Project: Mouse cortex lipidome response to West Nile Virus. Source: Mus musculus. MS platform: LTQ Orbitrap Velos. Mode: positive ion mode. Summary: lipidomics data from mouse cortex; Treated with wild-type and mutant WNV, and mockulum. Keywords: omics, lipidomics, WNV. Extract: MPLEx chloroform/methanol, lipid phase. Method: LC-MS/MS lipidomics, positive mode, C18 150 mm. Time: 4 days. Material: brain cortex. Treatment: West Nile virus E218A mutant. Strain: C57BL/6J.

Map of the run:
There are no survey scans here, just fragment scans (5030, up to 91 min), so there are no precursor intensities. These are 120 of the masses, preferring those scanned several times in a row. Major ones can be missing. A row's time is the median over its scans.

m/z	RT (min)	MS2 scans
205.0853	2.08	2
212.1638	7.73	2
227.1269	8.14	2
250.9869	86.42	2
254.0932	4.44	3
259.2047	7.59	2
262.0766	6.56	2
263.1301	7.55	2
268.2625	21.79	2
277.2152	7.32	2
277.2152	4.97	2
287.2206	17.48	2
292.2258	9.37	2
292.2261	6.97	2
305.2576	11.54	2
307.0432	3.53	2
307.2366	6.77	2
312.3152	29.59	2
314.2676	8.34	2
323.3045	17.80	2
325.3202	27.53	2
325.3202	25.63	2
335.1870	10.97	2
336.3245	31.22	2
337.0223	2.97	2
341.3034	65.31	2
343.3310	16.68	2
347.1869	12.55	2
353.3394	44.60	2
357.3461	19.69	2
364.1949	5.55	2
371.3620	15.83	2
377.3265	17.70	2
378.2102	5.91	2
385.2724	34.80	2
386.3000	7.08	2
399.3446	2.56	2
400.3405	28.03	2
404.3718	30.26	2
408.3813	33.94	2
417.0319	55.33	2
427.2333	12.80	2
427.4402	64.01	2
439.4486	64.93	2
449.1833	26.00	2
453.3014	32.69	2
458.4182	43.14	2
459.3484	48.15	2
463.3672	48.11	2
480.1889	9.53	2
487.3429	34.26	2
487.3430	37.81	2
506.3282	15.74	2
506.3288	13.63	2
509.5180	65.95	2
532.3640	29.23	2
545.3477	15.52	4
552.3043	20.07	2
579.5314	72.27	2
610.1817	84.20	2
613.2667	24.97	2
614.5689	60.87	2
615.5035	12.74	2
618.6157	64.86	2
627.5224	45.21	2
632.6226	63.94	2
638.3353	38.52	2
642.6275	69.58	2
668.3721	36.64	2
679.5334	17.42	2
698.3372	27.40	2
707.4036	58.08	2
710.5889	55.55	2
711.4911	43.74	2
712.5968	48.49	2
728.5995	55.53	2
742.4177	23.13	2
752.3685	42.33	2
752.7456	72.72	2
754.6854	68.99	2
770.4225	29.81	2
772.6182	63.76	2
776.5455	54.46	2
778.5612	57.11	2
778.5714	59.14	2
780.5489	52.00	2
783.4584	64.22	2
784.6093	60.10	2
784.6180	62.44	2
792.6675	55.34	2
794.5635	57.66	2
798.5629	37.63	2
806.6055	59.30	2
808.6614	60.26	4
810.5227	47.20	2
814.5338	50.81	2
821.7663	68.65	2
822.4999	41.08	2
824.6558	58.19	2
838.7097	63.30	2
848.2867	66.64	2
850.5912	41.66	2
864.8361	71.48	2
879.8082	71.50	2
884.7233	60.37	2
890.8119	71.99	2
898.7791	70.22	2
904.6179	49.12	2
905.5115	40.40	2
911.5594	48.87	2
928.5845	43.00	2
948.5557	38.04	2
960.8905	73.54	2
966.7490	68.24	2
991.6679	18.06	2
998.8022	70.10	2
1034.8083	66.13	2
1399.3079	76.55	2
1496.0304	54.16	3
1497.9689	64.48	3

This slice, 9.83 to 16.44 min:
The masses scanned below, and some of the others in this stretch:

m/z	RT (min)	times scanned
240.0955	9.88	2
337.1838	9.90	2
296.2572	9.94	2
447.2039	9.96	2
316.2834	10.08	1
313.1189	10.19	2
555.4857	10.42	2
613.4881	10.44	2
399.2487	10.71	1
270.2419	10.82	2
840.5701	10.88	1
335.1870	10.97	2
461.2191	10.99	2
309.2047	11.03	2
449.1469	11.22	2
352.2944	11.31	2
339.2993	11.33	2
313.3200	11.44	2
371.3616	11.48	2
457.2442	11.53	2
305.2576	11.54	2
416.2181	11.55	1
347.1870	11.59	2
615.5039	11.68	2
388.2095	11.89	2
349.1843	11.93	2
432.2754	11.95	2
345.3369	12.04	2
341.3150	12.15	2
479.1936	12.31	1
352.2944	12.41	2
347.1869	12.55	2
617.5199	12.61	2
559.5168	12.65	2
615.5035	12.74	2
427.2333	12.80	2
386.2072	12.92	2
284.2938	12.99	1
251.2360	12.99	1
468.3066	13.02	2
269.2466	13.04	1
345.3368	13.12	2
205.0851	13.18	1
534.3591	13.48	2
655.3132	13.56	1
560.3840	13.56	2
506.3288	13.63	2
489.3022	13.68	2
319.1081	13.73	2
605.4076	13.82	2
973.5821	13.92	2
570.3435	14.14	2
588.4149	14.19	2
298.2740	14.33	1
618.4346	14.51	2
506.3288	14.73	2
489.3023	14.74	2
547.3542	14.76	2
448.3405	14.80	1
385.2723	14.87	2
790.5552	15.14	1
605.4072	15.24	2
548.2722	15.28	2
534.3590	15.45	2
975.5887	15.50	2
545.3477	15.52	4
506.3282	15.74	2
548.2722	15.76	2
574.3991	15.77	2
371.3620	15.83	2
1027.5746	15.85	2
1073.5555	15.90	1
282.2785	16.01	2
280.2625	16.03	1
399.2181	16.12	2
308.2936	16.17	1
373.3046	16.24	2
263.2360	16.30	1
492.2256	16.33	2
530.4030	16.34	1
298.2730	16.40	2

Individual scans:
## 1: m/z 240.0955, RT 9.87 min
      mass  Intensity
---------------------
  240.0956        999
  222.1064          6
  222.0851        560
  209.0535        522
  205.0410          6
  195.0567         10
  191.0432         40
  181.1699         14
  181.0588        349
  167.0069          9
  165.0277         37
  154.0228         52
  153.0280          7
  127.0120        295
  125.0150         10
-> Best ion formula, uncertain: C13H17ClNO+. What was isolated is the M+2 isotope of that ion.

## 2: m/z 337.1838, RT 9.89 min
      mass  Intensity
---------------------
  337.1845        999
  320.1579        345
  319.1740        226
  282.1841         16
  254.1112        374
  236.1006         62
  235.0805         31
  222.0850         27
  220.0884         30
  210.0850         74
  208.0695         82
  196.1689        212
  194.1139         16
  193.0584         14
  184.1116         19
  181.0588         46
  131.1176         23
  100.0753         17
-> Mass differences fit NH3 to 320.1579, H2O to 319.1740. Fragments with one fitting formula: 131.1176 C6H15N2O+. Ranked ion formulas (unconfirmed): C14H26N4NaO4+ 0.26.

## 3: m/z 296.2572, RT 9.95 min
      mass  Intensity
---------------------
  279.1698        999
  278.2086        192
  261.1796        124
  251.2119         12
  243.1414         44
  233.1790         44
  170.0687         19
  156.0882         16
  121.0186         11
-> Composition C18H34NO2+; not identified further. This scan alone may not settle the call. Some main peaks are unassigned, so the spectrum may be mixed.

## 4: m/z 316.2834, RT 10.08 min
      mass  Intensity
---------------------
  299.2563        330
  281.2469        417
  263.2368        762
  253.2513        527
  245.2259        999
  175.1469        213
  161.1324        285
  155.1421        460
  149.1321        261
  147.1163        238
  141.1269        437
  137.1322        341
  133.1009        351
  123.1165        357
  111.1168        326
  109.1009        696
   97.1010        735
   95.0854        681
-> Composition C18H38NO3+; not identified further.
Peak formulas, by exact mass:
- 95.0854 C7H11+
- 97.1010 C7H13+
- 109.1009 C8H13+
- 111.1168 C8H15+
- 123.1165 C9H15+
- 133.1009 C10H13+
- 137.1322 C10H17+
- 141.1269 C9H17O+
- 147.1163 C11H15+
- 149.1321 C11H17+
- 155.1421 C10H19O+
- 161.1324 C12H17+
- 245.2259 C18H29+
- 253.2513 C17H33O+
- 263.2368 C18H31O+
- 281.2469 C18H33O2+
- 299.2563 C18H35O3+

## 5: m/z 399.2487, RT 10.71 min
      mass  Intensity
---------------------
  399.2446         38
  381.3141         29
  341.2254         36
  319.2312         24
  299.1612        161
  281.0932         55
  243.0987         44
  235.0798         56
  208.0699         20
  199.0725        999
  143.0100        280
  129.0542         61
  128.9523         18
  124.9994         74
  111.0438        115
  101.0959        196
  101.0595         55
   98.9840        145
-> [M+H]+ of C18H39O7P; probably Tri(butoxyethyl)phosphate, CCCCOCCOP(=O)(OCCOCCCC)OCCOCCCC or a near isomer. Class: Organic phosphoric acids and derivatives.
Candidates for C18H39O7P [M+H]+, with the chance of each:
- Tri(butoxyethyl)phosphate, CCCCOCCOP(=O)(OCCOCCCC)OCCOCCCC 0.45
- something else 0.55
Peak formulas, by exact mass:
- 98.9840 H4O4P+
- 101.0595 C5H9O2+
- 101.0959 C6H13O+
- 111.0438 C6H7O2+
- 124.9994 C2H6O4P+
- 129.0542 C6H9O3+
- 143.0100 C2H8O5P+
- 199.0725 C6H16O5P+
- 243.0987 C8H20O6P+
- 299.1612 C12H28O6P+

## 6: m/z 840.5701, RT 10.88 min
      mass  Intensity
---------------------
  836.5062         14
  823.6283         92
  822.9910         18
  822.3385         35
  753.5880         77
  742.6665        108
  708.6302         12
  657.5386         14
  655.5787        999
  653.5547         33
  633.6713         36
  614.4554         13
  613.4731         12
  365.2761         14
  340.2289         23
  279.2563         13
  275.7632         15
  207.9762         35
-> Best ion formula, uncertain: C46H83NO10P+.
Peak formulas, by exact mass:
- 655.5787 C40H80O4P+

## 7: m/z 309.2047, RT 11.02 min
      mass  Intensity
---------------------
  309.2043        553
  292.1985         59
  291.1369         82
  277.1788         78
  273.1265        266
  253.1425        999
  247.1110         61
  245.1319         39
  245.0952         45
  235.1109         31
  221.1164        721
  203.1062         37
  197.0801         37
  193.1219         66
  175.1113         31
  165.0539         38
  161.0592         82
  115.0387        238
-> Ion C18H29O4+, likely [M+H]+ of C18H28O4; structure open.
Peak formulas, by exact mass:
- 115.0387 C5H7O3+
- 161.0592 C10H9O2+
- 193.1219 C12H17O2+
- 221.1164 C13H17O3+
- 253.1425 C14H21O4+
- 277.1788 C17H25O3+
- 309.2043 C18H29O4+ (precursor)

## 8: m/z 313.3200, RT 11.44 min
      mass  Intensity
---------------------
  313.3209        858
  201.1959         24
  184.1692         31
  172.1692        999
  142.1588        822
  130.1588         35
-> Ion C19H41N2O+, likely [M+H]+ of C19H40N2O; structure open. Class: Carboxylic acids and derivatives.
Candidates for C19H40N2O [M+H]+, with the chance of each:
- CCCCCCCCNCCC(=O)NCCCCCCCC (in silico) 0.10
- something else 0.90
Peak formulas, by exact mass:
- 142.1588 C9H20N+
- 172.1692 C10H22NO+
- 313.3209 C19H41N2O+ (precursor)

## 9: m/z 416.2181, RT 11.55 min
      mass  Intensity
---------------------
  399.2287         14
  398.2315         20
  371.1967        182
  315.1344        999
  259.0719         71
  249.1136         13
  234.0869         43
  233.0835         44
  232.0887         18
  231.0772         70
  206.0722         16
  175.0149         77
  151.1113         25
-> Mass differences fit CH3NO to 371.1967. Ranked ion formulas (unconfirmed): C25H31NNaO3+ 0.09.

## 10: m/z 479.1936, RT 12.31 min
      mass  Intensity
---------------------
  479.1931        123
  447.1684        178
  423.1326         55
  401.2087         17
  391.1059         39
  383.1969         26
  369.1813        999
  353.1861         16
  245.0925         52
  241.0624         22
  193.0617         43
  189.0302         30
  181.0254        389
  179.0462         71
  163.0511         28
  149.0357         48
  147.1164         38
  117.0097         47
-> Mass differences fit CH4O to 447.1684. Ranked ion formulas (unconfirmed): C21H37O8P2+ 0.15.

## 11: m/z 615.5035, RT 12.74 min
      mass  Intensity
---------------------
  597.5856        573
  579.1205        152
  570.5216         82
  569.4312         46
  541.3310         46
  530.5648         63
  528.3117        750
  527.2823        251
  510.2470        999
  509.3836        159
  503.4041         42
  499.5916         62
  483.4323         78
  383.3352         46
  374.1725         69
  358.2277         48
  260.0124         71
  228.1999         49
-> Best ion formula, uncertain: C36H68N2NaO4+. This ion alone may not settle the call. Some main peaks are unassigned, so the spectrum may be mixed.

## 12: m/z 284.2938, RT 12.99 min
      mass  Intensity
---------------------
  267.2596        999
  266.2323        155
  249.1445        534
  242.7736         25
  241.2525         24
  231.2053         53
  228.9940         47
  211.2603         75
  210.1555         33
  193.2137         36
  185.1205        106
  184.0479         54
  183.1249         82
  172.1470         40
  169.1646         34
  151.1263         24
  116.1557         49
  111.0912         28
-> Best ion formula, uncertain: C18H38NO+.

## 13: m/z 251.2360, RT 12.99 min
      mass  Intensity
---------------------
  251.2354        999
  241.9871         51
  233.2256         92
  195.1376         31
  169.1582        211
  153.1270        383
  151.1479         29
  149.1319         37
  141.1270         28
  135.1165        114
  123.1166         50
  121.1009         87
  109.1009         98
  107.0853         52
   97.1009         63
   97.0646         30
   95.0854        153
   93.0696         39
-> Composition C17H31O+; not identified further.
Peak formulas, by exact mass:
- 93.0696 C7H9+
- 95.0854 C7H11+
- 97.0646 C6H9O+
- 97.1009 C7H13+
- 107.0853 C8H11+
- 109.1009 C8H13+
- 121.1009 C9H13+
- 123.1166 C9H15+
- 135.1165 C10H15+
- 141.1270 C9H17O+
- 149.1319 C11H17+
- 151.1479 C11H19+
- 153.1270 C10H17O+
- 169.1582 C11H21O+
- 233.2256 C17H29+
- 251.2354 C17H31O+ (precursor)

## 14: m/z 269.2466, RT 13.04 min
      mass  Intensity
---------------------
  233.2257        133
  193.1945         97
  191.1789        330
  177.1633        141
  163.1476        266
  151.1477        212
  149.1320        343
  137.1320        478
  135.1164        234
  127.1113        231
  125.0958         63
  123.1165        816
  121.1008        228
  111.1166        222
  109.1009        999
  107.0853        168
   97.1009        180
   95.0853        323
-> Composition C17H33O2+; not identified further.
Peak formulas, by exact mass:
- 95.0853 C7H11+
- 97.1009 C7H13+
- 107.0853 C8H11+
- 109.1009 C8H13+
- 111.1166 C8H15+
- 121.1008 C9H13+
- 123.1165 C9H15+
- 125.0958 C8H13O+
- 127.1113 C8H15O+
- 135.1164 C10H15+
- 137.1320 C10H17+
- 151.1477 C11H19+
- 191.1789 C14H23+
- 193.1945 C14H25+
- 233.2257 C17H29+

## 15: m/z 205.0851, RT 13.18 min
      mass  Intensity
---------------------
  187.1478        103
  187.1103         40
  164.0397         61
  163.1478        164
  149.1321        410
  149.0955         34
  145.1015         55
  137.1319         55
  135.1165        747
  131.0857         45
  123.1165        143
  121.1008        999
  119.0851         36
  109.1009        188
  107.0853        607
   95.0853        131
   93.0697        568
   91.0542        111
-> Composition C12H13O3+; not identified further.
Peak formulas, by exact mass:
- 91.0542 C7H7+
- 93.0697 C7H9+
- 107.0853 C8H11+
- 121.1008 C9H13+
- 131.0857 C10H11+

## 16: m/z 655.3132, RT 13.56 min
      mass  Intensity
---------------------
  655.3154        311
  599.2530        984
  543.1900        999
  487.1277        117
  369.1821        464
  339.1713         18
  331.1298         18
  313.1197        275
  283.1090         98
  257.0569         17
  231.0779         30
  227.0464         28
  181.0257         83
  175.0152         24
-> Mass differences fit C4H8 to 599.2530. Ranked ion formulas (unconfirmed): C40H44N2NaO5+ 0.20.

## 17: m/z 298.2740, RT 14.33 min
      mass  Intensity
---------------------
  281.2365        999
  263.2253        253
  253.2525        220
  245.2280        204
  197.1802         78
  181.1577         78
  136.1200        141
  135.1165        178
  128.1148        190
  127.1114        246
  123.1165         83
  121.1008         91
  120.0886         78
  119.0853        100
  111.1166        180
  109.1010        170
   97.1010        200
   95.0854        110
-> Mass differences fit CH3NO to 253.2525. Fragments with one fitting formula: 127.1114 C8H15O+, 123.1165 C9H15+, 111.1166 C8H15+, 109.1010 C8H13+, 97.1010 C7H13+, 95.0854 C7H11+.

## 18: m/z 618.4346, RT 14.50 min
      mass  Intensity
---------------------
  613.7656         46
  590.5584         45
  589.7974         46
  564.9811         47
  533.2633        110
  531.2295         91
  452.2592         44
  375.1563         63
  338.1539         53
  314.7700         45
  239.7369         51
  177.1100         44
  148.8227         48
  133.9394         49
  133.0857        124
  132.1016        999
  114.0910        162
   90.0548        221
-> Fragments with one fitting formula: 133.0857 C6H13O3+, 132.1016 C6H14NO2+, 114.0910 C6H12NO+, 90.0548 C3H8NO2+. Ranked ion formulas (unconfirmed): C36H60NO7+ 0.31.

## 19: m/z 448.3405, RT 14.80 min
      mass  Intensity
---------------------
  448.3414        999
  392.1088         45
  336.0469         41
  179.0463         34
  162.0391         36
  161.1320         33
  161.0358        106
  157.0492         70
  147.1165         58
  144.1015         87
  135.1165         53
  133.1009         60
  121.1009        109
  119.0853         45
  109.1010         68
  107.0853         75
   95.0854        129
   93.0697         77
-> Composition C27H46NO4+; not identified further.
Peak formulas, by exact mass:
- 93.0697 C7H9+
- 95.0854 C7H11+
- 107.0853 C8H11+
- 109.1010 C8H13+
- 119.0853 C9H11+
- 121.1009 C9H13+
- 133.1009 C10H13+
- 135.1165 C10H15+
- 144.1015 C7H14NO2+
- 147.1165 C11H15+
- 157.0492 C7H9O4+
- 161.1320 C12H17+
- 448.3414 C27H46NO4+ (precursor)

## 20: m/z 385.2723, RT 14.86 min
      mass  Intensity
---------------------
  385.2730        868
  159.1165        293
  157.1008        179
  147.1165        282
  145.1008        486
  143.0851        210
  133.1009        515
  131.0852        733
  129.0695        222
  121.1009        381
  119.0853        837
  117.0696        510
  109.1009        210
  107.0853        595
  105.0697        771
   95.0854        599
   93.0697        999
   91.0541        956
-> Composition C25H37O3+; not identified further.
Peak formulas, by exact mass:
- 91.0541 C7H7+
- 93.0697 C7H9+
- 95.0854 C7H11+
- 105.0697 C8H9+
- 107.0853 C8H11+
- 109.1009 C8H13+
- 117.0696 C9H9+
- 119.0853 C9H11+
- 121.1009 C9H13+
- 129.0695 C10H9+
- 131.0852 C10H11+
- 133.1009 C10H13+
- 143.0851 C11H11+
- 145.1008 C11H13+
- 147.1165 C11H15+
- 157.1008 C12H13+
- 159.1165 C12H15+
- 385.2730 C25H37O3+ (precursor)

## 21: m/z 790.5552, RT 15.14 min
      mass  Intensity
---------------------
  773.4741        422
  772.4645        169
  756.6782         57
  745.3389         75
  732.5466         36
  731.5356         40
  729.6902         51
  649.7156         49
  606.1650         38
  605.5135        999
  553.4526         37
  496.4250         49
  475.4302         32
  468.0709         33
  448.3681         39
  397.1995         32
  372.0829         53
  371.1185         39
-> Best ion formula, uncertain: C42H81NO10P+.
Peak formulas, by exact mass:
- 605.5135 C38H69O5+

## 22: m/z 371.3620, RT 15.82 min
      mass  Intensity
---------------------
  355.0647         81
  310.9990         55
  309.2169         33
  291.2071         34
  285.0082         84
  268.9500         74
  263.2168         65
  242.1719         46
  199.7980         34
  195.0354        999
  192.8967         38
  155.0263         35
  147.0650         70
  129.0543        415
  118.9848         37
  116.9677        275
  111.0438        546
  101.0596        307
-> Fragments with one fitting formula: 147.0650 C6H11O4+, 129.0543 C6H9O3+, 111.0438 C6H7O2+, 101.0596 C5H9O2+.

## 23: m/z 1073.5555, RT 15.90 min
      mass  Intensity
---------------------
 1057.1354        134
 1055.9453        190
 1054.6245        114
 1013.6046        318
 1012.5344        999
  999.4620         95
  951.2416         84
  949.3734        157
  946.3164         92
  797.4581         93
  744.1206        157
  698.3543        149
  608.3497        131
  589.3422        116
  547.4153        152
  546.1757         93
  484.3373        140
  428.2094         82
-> Best ion formula, uncertain: C54H88N2NaO14P2+. This ion alone may not settle the call.

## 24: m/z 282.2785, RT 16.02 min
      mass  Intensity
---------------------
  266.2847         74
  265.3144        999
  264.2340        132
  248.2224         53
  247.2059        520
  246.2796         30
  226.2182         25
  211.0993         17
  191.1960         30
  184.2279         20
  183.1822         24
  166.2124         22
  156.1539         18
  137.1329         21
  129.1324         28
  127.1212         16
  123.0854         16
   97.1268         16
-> Composition C18H36NO+; not identified further. This scan alone may not settle the call. Some main peaks are unassigned, so the spectrum may be mixed.

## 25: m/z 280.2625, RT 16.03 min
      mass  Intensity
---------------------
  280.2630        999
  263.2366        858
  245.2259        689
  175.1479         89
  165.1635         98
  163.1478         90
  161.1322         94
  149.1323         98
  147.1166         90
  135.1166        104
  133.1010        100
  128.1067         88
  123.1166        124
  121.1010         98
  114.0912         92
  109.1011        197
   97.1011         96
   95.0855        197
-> Probably FA 18:2 amide, C18H33NO, as [M+H]+.
Peak formulas, by exact mass:
- 95.0855 C7H11+
- 97.1011 C7H13+
- 109.1011 C8H13+
- 114.0912 C6H12NO+
- 121.1010 C9H13+
- 123.1166 C9H15+
- 128.1067 C7H14NO+
- 133.1010 C10H13+
- 135.1166 C10H15+
- 147.1166 C11H15+
- 149.1323 C11H17+
- 163.1478 C12H19+
- 165.1635 C12H21+
- 245.2259 C18H29+
- 263.2366 C18H31O+
- 280.2630 C18H34NO+ (precursor)

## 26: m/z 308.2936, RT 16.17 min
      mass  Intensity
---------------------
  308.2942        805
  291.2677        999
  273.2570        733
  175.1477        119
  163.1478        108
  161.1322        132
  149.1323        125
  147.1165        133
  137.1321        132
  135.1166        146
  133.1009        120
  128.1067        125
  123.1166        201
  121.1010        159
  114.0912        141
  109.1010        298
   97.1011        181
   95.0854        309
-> Probably FA 20:2 amide, C20H37NO, as [M+H]+.
Peak formulas, by exact mass:
- 95.0854 C7H11+
- 97.1011 C7H13+
- 109.1010 C8H13+
- 114.0912 C6H12NO+
- 121.1010 C9H13+
- 123.1166 C9H15+
- 128.1067 C7H14NO+
- 133.1009 C10H13+
- 135.1166 C10H15+
- 137.1321 C10H17+
- 147.1165 C11H15+
- 149.1323 C11H17+
- 161.1322 C12H17+
- 163.1478 C12H19+
- 273.2570 C20H33+
- 291.2677 C20H35O+
- 308.2942 C20H38NO+ (precursor)

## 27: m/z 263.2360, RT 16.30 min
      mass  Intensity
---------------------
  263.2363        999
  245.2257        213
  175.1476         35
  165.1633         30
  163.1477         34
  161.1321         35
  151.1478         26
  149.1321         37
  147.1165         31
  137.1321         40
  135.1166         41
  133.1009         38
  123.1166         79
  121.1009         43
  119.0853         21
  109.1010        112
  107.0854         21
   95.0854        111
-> Composition C18H31O+; not identified further. Class: Fatty Acyls.
Peak formulas, by exact mass:
- 95.0854 C7H11+
- 107.0854 C8H11+
- 109.1010 C8H13+
- 119.0853 C9H11+
- 121.1009 C9H13+
- 123.1166 C9H15+
- 133.1009 C10H13+
- 135.1166 C10H15+
- 137.1321 C10H17+
- 147.1165 C11H15+
- 149.1321 C11H17+
- 151.1478 C11H19+
- 161.1321 C12H17+
- 163.1477 C12H19+
- 165.1633 C12H21+
- 175.1476 C13H19+
- 245.2257 C18H29+
- 263.2363 C18H31O+ (precursor)

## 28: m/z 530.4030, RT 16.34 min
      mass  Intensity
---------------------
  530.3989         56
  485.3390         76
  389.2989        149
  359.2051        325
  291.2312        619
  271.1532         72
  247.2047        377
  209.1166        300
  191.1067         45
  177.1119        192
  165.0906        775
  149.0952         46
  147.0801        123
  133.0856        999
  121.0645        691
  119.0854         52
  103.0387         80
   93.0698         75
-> Best ion formula, uncertain: C29H56NO7+.
Candidates for C29H52O7 [M+NH4]+, with the chance of each:
- CCCCCCCCCc1ccc(OCCOCCOCCOCCOCCOCCOCC)cc1 0.07
- CCCCCCCCCCCc1ccc(OCCOCCOCCOCCOCCOCCO)cc1 (in silico) 0.03
- CC(C)OCCOCCOCCOCCOCCOCCOc1ccc(C(C)(C)CC(C)(C)C)cc1 (in silico) 0.03
- something else 0.87
Peak formulas, by exact mass:
- 93.0698 C7H9+
- 103.0387 C4H7O3+
- 119.0854 C9H11+
- 121.0645 C8H9O+
- 147.0801 C10H11O+
- 149.0952 C10H13O+
- 165.0906 C10H13O2+
- 191.1067 C12H15O2+
- 209.1166 C12H17O3+
- 247.2047 C17H27O+
- 271.1532 C14H23O5+
- 291.2312 C19H31O2+
- 359.2051 C18H31O7+
- 530.3989 C29H56NO7+ (precursor)

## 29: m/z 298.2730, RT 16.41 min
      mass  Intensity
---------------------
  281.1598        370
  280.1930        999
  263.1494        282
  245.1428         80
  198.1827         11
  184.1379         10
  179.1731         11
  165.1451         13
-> Composition C18H36NO2+; not identified further. This scan alone may not settle the call. Some main peaks are unassigned, so the spectrum may be mixed.

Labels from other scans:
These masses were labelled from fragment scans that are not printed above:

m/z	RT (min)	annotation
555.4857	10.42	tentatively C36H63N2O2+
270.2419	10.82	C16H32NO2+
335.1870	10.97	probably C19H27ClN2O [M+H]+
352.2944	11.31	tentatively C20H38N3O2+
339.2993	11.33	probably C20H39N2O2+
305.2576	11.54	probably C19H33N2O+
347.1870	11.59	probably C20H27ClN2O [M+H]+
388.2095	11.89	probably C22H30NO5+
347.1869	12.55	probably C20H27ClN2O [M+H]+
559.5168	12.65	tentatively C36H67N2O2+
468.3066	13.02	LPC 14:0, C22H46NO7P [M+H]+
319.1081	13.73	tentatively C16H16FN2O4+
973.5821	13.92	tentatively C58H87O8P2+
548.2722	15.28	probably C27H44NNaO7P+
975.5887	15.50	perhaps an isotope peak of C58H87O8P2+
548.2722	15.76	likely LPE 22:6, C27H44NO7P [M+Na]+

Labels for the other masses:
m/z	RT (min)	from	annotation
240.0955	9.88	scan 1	perhaps an isotope peak of C13H17ClNO+
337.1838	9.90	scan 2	unknown
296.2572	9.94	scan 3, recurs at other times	probably C18H34NO2+ (the spectrum may be mixed) (perhaps background, or a peak's tail)
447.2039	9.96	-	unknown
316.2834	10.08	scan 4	C18H38NO3+
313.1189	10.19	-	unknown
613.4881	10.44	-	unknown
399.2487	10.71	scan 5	likely Tri(butoxyethyl)phosphate or an isomer, C18H39O7P [M+H]+, usually a lab contaminant
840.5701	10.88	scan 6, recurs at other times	tentatively C46H83NO10P+ (perhaps background, or a peak's tail)
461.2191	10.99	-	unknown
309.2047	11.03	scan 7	probably C18H28O4 [M+H]+
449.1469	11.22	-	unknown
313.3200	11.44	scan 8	probably C19H40N2O [M+H]+
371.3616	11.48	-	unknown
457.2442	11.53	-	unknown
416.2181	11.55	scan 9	unknown
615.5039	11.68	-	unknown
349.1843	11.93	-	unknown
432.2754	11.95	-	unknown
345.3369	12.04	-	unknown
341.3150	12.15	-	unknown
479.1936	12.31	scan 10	unknown
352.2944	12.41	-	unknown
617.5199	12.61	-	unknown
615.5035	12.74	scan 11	tentatively C36H68N2NaO4+ (the spectrum may be mixed)
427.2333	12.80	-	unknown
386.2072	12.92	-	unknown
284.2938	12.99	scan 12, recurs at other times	tentatively C18H38NO+ (perhaps background, or a peak's tail)
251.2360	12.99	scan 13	C17H31O+
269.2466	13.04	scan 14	C17H33O2+
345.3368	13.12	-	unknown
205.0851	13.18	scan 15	C12H13O3+
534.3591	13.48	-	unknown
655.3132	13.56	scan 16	unknown
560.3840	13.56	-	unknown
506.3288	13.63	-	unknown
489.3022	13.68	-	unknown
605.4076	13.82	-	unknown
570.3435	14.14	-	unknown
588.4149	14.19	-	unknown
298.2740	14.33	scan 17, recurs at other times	unknown (perhaps background, or a peak's tail)
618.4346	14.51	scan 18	unknown
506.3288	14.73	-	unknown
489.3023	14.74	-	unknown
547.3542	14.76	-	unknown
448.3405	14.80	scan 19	C27H46NO4+
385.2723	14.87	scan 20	C25H37O3+
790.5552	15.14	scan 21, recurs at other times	tentatively C42H81NO10P+ (perhaps background, or a peak's tail)
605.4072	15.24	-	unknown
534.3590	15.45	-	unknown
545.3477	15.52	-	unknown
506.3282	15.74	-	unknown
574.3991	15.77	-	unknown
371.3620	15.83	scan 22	unknown
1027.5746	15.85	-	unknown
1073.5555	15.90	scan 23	tentatively C54H88N2NaO14P2+
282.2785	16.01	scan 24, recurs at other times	probably C18H36NO+ (the spectrum may be mixed) (perhaps background, or a peak's tail)
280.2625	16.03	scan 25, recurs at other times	likely FA 18:2 amide, C18H33NO [M+H]+ (perhaps background, or a peak's tail)
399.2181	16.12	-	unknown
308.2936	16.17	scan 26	likely FA 20:2 amide, C20H37NO [M+H]+
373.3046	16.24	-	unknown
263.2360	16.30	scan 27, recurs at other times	C18H31O+ (perhaps background, or a peak's tail)
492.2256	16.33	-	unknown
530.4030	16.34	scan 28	tentatively C29H56NO7+
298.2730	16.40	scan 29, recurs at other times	probably C18H36NO2+ (the spectrum may be mixed) (perhaps background, or a peak's tail)